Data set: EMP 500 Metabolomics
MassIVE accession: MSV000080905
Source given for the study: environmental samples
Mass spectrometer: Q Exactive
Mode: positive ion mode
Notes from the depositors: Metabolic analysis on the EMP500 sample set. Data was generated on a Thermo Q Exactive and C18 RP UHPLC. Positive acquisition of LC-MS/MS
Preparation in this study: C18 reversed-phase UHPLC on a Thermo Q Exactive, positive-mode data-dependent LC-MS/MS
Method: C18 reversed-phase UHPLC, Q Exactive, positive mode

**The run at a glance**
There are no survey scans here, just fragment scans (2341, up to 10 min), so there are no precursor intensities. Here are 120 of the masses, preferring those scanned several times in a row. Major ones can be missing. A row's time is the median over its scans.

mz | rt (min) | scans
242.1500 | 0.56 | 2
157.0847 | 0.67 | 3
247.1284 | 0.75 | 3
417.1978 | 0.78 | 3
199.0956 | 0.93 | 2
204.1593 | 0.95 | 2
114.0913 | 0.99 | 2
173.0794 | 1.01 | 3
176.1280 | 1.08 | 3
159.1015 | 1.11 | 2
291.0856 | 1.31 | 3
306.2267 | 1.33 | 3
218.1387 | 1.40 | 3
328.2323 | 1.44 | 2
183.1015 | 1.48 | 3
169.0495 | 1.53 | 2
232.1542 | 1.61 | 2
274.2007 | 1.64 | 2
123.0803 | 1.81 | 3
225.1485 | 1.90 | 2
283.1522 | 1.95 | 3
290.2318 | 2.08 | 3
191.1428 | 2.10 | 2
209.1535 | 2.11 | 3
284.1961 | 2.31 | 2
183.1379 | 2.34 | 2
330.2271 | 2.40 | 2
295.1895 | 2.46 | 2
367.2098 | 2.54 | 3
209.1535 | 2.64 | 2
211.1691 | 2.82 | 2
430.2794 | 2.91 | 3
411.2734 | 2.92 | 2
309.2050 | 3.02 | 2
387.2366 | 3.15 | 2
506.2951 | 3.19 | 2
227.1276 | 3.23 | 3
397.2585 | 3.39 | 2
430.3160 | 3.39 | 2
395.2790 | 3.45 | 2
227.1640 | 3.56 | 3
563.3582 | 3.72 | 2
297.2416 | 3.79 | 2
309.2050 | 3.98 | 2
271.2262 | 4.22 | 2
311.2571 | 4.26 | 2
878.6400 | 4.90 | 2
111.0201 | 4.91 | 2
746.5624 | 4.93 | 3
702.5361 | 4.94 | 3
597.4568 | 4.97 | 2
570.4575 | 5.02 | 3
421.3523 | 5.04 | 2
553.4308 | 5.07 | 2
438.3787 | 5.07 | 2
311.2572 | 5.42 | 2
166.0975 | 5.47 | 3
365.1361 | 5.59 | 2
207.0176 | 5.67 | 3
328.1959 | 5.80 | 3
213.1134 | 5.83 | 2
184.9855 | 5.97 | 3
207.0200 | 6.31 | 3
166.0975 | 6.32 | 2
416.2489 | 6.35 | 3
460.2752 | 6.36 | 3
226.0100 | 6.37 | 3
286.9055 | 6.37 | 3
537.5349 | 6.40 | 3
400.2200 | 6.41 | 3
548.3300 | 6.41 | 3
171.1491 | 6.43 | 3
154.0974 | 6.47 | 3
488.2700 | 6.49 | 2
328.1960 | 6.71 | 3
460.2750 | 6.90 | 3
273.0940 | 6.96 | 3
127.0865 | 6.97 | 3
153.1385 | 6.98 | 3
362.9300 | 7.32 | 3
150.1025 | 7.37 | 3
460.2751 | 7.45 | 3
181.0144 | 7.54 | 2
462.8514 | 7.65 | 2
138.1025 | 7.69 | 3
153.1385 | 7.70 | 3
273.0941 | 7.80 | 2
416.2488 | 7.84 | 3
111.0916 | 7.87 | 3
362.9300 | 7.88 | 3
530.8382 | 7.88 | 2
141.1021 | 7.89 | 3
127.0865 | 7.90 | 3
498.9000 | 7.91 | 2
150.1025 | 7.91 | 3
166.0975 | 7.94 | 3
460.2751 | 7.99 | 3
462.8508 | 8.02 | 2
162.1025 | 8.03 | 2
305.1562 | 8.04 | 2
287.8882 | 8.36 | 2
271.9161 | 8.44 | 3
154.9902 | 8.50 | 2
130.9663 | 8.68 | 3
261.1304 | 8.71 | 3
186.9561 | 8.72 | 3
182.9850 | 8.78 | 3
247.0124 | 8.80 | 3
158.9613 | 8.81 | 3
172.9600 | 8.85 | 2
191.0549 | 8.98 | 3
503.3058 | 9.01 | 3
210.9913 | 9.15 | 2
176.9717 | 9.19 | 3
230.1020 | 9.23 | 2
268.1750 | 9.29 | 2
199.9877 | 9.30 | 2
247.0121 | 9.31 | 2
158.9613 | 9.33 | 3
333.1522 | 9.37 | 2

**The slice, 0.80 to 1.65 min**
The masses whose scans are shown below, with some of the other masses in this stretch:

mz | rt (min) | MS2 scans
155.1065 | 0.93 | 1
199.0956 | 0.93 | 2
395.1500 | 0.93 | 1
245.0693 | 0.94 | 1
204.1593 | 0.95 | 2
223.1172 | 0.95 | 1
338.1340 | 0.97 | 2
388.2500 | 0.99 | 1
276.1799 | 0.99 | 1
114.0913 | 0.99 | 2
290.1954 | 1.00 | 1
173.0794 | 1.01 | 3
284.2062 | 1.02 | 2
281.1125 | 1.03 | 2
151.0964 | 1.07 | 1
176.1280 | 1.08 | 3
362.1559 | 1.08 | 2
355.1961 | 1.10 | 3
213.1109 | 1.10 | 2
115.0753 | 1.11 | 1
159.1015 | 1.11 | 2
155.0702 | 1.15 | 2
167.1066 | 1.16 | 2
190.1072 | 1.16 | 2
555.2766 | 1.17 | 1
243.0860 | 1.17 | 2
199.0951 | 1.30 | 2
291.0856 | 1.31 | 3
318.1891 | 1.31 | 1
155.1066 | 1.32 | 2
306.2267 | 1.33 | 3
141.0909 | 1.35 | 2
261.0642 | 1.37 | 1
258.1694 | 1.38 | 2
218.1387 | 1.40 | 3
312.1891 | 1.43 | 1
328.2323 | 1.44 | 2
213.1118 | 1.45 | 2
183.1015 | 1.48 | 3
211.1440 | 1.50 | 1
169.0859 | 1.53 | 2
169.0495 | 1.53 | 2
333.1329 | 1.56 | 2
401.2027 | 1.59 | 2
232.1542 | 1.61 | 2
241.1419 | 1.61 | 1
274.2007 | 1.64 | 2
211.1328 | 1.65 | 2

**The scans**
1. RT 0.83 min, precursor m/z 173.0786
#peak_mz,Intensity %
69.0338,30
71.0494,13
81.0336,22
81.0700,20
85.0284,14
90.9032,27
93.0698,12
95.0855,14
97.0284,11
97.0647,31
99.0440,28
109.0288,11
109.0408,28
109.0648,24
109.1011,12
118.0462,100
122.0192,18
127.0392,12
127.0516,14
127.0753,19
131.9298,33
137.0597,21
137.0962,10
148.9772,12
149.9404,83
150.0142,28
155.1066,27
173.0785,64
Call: Best ion formula, uncertain: C6H14NaO4+. Some main peaks are unassigned, so the spectrum may be mixed.

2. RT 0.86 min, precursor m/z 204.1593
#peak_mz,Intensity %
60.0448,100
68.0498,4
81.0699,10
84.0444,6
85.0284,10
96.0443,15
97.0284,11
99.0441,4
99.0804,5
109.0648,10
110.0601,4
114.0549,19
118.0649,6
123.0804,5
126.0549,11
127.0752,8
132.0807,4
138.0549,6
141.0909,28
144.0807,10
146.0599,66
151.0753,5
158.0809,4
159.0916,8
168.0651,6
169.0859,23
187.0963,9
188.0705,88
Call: Best ion formula, uncertain: C10H22NO3+. Some main peaks are unassigned, so the spectrum may be mixed.

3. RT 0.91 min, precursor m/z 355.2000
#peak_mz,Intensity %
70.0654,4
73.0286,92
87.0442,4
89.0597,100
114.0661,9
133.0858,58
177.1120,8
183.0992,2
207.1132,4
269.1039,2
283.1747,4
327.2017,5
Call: Small ions: 114.0661 C4H8N3O+, 89.0597 C4H9O2+, 73.0286 C3H5O2+. Commonly read as 89.0597 (polyethylene glycol unit), though other structures fit.

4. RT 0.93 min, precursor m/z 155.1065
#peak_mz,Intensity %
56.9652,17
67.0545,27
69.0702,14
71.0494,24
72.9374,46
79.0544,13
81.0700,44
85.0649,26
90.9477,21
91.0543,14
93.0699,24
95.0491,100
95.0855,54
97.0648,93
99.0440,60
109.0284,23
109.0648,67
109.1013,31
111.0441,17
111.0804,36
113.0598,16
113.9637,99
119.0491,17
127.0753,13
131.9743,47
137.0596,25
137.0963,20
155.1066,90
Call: Ion C9H15O2+, likely [M+H]+ of C9H14O2; structure open.
Fragment ions: m/z 155.1066 C9H15O2+ (precursor); m/z 137.0963 C9H13O+; m/z 127.0753 C7H11O2+; m/z 113.0598 C6H9O2+; m/z 111.0804 C7H11O+; m/z 111.0441 C6H7O2+; m/z 109.1013 C8H13+; m/z 109.0648 C7H9O+; m/z 99.0440 C5H7O2+; m/z 97.0648 C6H9O+; m/z 95.0855 C7H11+; m/z 95.0491 C6H7O+; m/z 93.0699 C7H9+; m/z 91.0543 C7H7+; m/z 85.0649 C5H9O+; m/z 81.0700 C6H9+; m/z 79.0544 C6H7+; m/z 71.0494 C4H7O+; m/z 69.0702 C5H9+; m/z 67.0545 C5H7+

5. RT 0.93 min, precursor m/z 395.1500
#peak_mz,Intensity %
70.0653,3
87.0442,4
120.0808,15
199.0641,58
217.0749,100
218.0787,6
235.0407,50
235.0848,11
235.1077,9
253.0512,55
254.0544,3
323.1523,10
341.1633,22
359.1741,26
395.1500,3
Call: Mass differences fit HCl to 359.1741. Small ions: 120.0808 C8H10N+. Commonly read as 120.0808 (phenylalanine immonium), though other structures fit.

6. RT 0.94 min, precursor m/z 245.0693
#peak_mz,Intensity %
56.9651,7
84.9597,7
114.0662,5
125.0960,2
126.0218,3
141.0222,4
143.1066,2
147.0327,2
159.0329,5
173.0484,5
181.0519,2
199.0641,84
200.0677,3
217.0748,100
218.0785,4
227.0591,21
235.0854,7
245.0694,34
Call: Likely metal adduct ion.

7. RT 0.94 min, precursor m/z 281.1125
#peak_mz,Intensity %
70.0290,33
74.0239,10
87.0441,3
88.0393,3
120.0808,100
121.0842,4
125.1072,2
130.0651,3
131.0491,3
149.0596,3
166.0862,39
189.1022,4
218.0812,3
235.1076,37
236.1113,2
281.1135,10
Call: Tentatively beta-aspartyl-phenylalanine, NC(CC(=O)NC(Cc1ccccc1)C(=O)O)C(=O)O (C13H16N2O5, [M+H]+).
Candidates for C13H16N2O5 [M+H]+, with the chance of each: beta-aspartyl-phenylalanine, NC(CC(=O)NC(Cc1ccccc1)C(=O)O)C(=O)O: 0.62; Asp-Phe, NC(CC(=O)O)C(=O)NC(Cc1ccccc1)C(=O)O: 0.05; none of these: 0.33
Fragment ions: m/z 281.1135 C13H17N2O5+ (precursor); m/z 235.1076 C12H15N2O3+; m/z 189.1022 C11H13N2O+; m/z 166.0862 C9H12NO2+; m/z 120.0808 C8H10N+; m/z 74.0239 C2H4NO2+; m/z 70.0290 C3H4NO+

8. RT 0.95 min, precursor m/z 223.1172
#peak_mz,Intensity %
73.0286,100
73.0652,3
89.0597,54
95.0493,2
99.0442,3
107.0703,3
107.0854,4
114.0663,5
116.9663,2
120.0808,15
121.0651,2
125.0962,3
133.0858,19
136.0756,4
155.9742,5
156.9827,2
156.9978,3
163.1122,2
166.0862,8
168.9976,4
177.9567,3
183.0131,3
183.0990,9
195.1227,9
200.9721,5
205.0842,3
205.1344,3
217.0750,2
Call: Small ions: 120.0808 C8H10N+, 89.0597 C4H9O2+, 73.0286 C3H5O2+. Commonly read as 89.0597 (polyethylene glycol unit), though other structures fit. Tentative formulas, best first: C9H19O6+ 0.47.

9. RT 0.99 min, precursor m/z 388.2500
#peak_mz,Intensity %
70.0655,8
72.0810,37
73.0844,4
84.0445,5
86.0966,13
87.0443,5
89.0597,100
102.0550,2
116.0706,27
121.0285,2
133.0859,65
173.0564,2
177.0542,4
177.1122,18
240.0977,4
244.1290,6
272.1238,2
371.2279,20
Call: Small ions: 133.0859 C6H13O3+, 116.0706 C5H10NO2+, 89.0597 C4H9O2+, 87.0443 C4H7O2+, 86.0966 C5H12N+, 84.0445 C4H6NO+, 72.0810 C4H10N+, 70.0655 C4H8N+. Commonly read as 133.0859 (polyethylene glycol unit), 89.0597 (polyethylene glycol unit), though other structures fit. Tentative formulas, best first: C20H38NO4S+ 0.18.

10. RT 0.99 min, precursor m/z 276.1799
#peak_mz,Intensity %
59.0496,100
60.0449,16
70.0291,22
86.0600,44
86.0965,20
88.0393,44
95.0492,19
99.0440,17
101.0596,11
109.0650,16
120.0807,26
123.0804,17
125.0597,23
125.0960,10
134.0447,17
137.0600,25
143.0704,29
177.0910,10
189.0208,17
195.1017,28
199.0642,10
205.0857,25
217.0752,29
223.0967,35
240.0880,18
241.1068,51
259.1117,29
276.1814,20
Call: Best ion formula, uncertain: C13H26NO5+.
Fragment ions: m/z 276.1814 C13H26NO5+ (precursor); m/z 195.1017 C11H15O3+; m/z 177.0910 C11H13O2+; m/z 143.0704 C7H11O3+; m/z 137.0600 C8H9O2+; m/z 134.0447 C4H8NO4+; m/z 125.0960 C8H13O+; m/z 125.0597 C7H9O2+; m/z 123.0804 C8H11O+; m/z 120.0807 C8H10N+; m/z 109.0650 C7H9O+; m/z 101.0596 C5H9O2+; m/z 99.0440 C5H7O2+; m/z 95.0492 C6H7O+; m/z 88.0393 C3H6NO2+; m/z 86.0965 C5H12N+; m/z 86.0600 C4H8NO+; m/z 70.0291 C3H4NO+; m/z 60.0449 C2H6NO+; m/z 59.0496 C3H7O+

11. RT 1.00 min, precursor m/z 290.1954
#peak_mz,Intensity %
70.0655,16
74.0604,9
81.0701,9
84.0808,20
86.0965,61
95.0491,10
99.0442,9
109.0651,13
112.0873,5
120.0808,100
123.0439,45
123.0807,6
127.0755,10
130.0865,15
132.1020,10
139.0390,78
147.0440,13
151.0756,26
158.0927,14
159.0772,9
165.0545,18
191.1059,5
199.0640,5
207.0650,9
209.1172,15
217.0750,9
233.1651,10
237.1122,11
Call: Best ion formula, uncertain: C14H28NO5+. This scan alone may not settle the call.
Fragment ions: m/z 209.1172 C12H17O3+; m/z 191.1059 C12H15O2+; m/z 151.0756 C9H11O2+; m/z 147.0440 C9H7O2+; m/z 139.0390 C7H7O3+; m/z 132.1020 C6H14NO2+; m/z 130.0865 C6H12NO2+; m/z 127.0755 C7H11O2+; m/z 123.0807 C8H11O+; m/z 123.0439 C7H7O2+; m/z 120.0808 C8H10N+; m/z 109.0651 C7H9O+; m/z 99.0442 C5H7O2+; m/z 95.0491 C6H7O+; m/z 86.0965 C5H12N+; m/z 84.0808 C5H10N+; m/z 81.0701 C6H9+; m/z 74.0604 C3H8NO+; m/z 70.0655 C4H8N+

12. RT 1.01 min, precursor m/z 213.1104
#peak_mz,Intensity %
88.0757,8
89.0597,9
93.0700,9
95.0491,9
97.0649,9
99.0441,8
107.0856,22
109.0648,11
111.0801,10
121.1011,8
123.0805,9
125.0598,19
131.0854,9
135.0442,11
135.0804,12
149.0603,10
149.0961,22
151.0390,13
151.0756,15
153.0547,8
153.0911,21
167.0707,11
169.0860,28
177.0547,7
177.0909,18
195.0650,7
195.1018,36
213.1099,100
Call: Best ion formula, uncertain: C9H18NaO4+. The call may need more than this one scan.

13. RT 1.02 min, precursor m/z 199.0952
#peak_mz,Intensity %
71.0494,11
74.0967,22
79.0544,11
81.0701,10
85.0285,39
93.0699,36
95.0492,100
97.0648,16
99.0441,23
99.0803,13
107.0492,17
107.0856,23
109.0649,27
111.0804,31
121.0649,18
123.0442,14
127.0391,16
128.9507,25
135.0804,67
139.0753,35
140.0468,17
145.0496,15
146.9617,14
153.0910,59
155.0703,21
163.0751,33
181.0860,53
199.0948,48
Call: Mass differences fit H2O to 181.0860, CH2O2 to 153.0910, C2H4O2 to 139.0753, CH2O2 + H2O to 135.0804. Small ions: 155.0703 C8H11O3+, 127.0391 C6H7O3+, 123.0442 C7H7O2+, 121.0649 C8H9O+, 111.0804 C7H11O+, 109.0649 C7H9O+, 107.0856 C8H11+, 107.0492 C7H7O+, 99.0441 C5H7O2+, 97.0648 C6H9O+, 95.0492 C6H7O+, 93.0699 C7H9+, 85.0285 C4H5O2+, 81.0701 C6H9+, 79.0544 C6H7+, 71.0494 C4H7O+.

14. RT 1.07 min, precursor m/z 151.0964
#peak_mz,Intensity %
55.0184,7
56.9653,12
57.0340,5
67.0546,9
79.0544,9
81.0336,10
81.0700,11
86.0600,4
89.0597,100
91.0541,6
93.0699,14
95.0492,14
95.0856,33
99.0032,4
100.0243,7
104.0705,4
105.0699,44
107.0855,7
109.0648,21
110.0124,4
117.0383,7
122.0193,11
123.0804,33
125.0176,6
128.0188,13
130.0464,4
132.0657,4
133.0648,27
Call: Tentatively Triethylene glycol, OCCOCCOCCO (C6H14O4, [M+H]+). Some main peaks are unassigned, so the spectrum may be mixed.

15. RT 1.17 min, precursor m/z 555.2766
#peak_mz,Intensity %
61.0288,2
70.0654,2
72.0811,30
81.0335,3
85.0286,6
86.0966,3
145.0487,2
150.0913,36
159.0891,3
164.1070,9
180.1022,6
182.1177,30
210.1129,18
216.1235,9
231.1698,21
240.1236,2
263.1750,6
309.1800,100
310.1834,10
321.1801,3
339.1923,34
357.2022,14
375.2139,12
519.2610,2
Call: Ion C24H39N6O9+, likely [M+H]+ of C24H38N6O9; structure open. This scan alone may not settle the call.
Fragment ions: m/z 375.2139 C18H27N6O3+; m/z 339.1923 C17H27N2O5+; m/z 309.1800 C16H25N2O4+; m/z 263.1750 C15H23N2O2+; m/z 231.1698 C11H23N2O3+; m/z 210.1129 C11H16NO3+; m/z 182.1177 C10H16NO2+; m/z 180.1022 C10H14NO2+; m/z 164.1070 C10H14NO+; m/z 150.0913 C9H12NO+; m/z 85.0286 C4H5O2+; m/z 72.0811 C4H10N+

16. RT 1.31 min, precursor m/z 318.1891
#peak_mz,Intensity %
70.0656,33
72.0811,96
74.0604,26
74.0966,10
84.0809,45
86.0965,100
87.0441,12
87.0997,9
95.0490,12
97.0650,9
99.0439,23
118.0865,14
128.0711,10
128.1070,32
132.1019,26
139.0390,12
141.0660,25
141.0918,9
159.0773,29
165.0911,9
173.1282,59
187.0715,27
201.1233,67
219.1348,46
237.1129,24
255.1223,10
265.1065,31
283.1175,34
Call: Small ions: 141.0660 C6H9N2O2+, 132.1019 C6H14NO2+, 128.1070 C7H14NO+, 118.0865 C5H12NO2+, 97.0650 C6H9O+, 87.0441 C4H7O2+, 86.0965 C5H12N+, 84.0809 C5H10N+, 74.0966 C4H12N+, 74.0604 C3H8NO+, 72.0811 C4H10N+, 70.0656 C4H8N+. Commonly read as 86.0965 (leucine or isoleucine immonium), 84.0809 (lysine or pipecolate immonium), 70.0656 (proline immonium), though other structures fit.

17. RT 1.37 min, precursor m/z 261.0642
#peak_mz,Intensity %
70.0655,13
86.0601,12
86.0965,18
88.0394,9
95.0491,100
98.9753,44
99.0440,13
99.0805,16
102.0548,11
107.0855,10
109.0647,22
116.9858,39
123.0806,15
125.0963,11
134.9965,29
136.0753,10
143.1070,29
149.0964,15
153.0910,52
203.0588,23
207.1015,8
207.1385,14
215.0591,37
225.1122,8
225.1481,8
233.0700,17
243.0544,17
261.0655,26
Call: Likely calcium adduct ion: CaC9H17O6+.

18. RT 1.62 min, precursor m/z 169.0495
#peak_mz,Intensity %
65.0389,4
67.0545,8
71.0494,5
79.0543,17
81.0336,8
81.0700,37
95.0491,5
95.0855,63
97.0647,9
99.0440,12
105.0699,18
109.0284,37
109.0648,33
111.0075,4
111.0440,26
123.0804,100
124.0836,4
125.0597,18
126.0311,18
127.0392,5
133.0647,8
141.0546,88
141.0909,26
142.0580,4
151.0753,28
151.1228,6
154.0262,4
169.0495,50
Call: Ion C8H9O4+, likely [M+H]+ of C8H8O4; structure open.
Candidates for C8H8O4 [M+H]+, with the chance of each: 2,6-Dimethoxyquinone, COC1=CC(=O)C=C(OC)C1=O: 0.18; 2,5-Dimethoxy-1,4-benzoquinone, COC1=CC(=O)C(OC)=CC1=O: 0.14; 4,5-dimethoxycyclohexa-3,5-diene-1,2-dione, COC1=CC(=O)C(=O)C=C1OC: 0.05; 3,5-dimethoxycyclohexa-3,5-diene-1,2-dione, COC1=CC(=O)C(=O)C(OC)=C1: 0.04; none of these: 0.59
Fragment ions: m/z 169.0495 C8H9O4+ (precursor); m/z 141.0546 C7H9O3+; m/z 127.0392 C6H7O3+; m/z 126.0311 C6H6O3+•; m/z 125.0597 C7H9O2+; m/z 111.0440 C6H7O2+; m/z 111.0075 C5H3O3+; m/z 109.0284 C6H5O2+; m/z 99.0440 C5H7O2+; m/z 97.0647 C6H9O+; m/z 95.0491 C6H7O+; m/z 81.0700 C6H9+; m/z 81.0336 C5H5O+; m/z 79.0543 C6H7+; m/z 71.0494 C4H7O+; m/z 67.0545 C5H7+; m/z 65.0389 C5H5+

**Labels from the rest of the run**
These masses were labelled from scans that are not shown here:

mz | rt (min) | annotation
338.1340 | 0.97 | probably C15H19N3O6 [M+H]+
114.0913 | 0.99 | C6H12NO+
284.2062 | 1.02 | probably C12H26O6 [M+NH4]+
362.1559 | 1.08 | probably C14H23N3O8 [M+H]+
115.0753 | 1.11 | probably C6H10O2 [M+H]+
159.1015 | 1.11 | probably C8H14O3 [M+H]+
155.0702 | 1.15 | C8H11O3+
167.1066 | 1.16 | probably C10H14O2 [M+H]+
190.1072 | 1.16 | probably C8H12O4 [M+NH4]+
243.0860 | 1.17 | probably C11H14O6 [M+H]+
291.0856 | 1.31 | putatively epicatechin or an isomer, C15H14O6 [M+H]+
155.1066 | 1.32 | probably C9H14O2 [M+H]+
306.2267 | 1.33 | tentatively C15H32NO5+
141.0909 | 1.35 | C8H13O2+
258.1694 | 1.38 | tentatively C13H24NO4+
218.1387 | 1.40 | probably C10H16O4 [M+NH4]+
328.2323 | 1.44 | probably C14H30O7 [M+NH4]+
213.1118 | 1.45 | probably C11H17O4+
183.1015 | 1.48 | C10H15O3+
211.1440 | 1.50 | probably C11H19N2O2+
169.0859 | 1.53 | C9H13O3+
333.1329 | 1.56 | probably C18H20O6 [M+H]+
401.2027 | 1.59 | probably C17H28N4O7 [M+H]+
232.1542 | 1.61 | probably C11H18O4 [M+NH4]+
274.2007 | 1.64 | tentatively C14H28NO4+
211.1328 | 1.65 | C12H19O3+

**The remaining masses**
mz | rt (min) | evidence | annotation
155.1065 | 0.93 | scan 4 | probably C9H14O2 [M+H]+
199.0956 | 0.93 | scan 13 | unknown
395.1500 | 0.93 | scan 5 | unknown
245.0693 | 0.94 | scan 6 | probably a metal adduct ion
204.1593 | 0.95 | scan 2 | tentatively C10H22NO3+ (the spectrum may be mixed)
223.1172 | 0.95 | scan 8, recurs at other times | unknown (perhaps background, or a peak's tail)
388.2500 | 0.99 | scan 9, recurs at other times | unknown (perhaps background, or a peak's tail)
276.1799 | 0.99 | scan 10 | tentatively C13H26NO5+
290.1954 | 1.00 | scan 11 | tentatively C14H28NO5+
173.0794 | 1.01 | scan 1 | tentatively C6H14NaO4+ (the spectrum may be mixed)
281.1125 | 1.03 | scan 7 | tentatively beta-aspartyl-phenylalanine, C13H16N2O5 [M+H]+
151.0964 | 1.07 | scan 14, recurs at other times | tentatively Triethylene glycol, C6H14O4 [M+H]+ (the spectrum may be mixed), usually a lab contaminant (perhaps background, or a peak's tail)
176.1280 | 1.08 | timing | probably [M+NH4]+ of the molecule that gives 159.1015 (C8H14O3)
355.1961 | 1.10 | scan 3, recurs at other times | unknown (perhaps background, or a peak's tail)
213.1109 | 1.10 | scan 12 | tentatively C9H18NaO4+
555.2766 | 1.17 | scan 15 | probably C24H38N6O9 [M+H]+
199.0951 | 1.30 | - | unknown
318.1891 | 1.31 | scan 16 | unknown
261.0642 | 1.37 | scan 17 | probably a calcium adduct ion
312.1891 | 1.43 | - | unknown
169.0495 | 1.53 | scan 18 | probably C8H8O4 [M+H]+
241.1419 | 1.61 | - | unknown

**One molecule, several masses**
- At 1.11 min, 2 masses probably come from one molecule, C8H14O3: 159.1015 [M+H]+ and 176.1280 [M+NH4]+.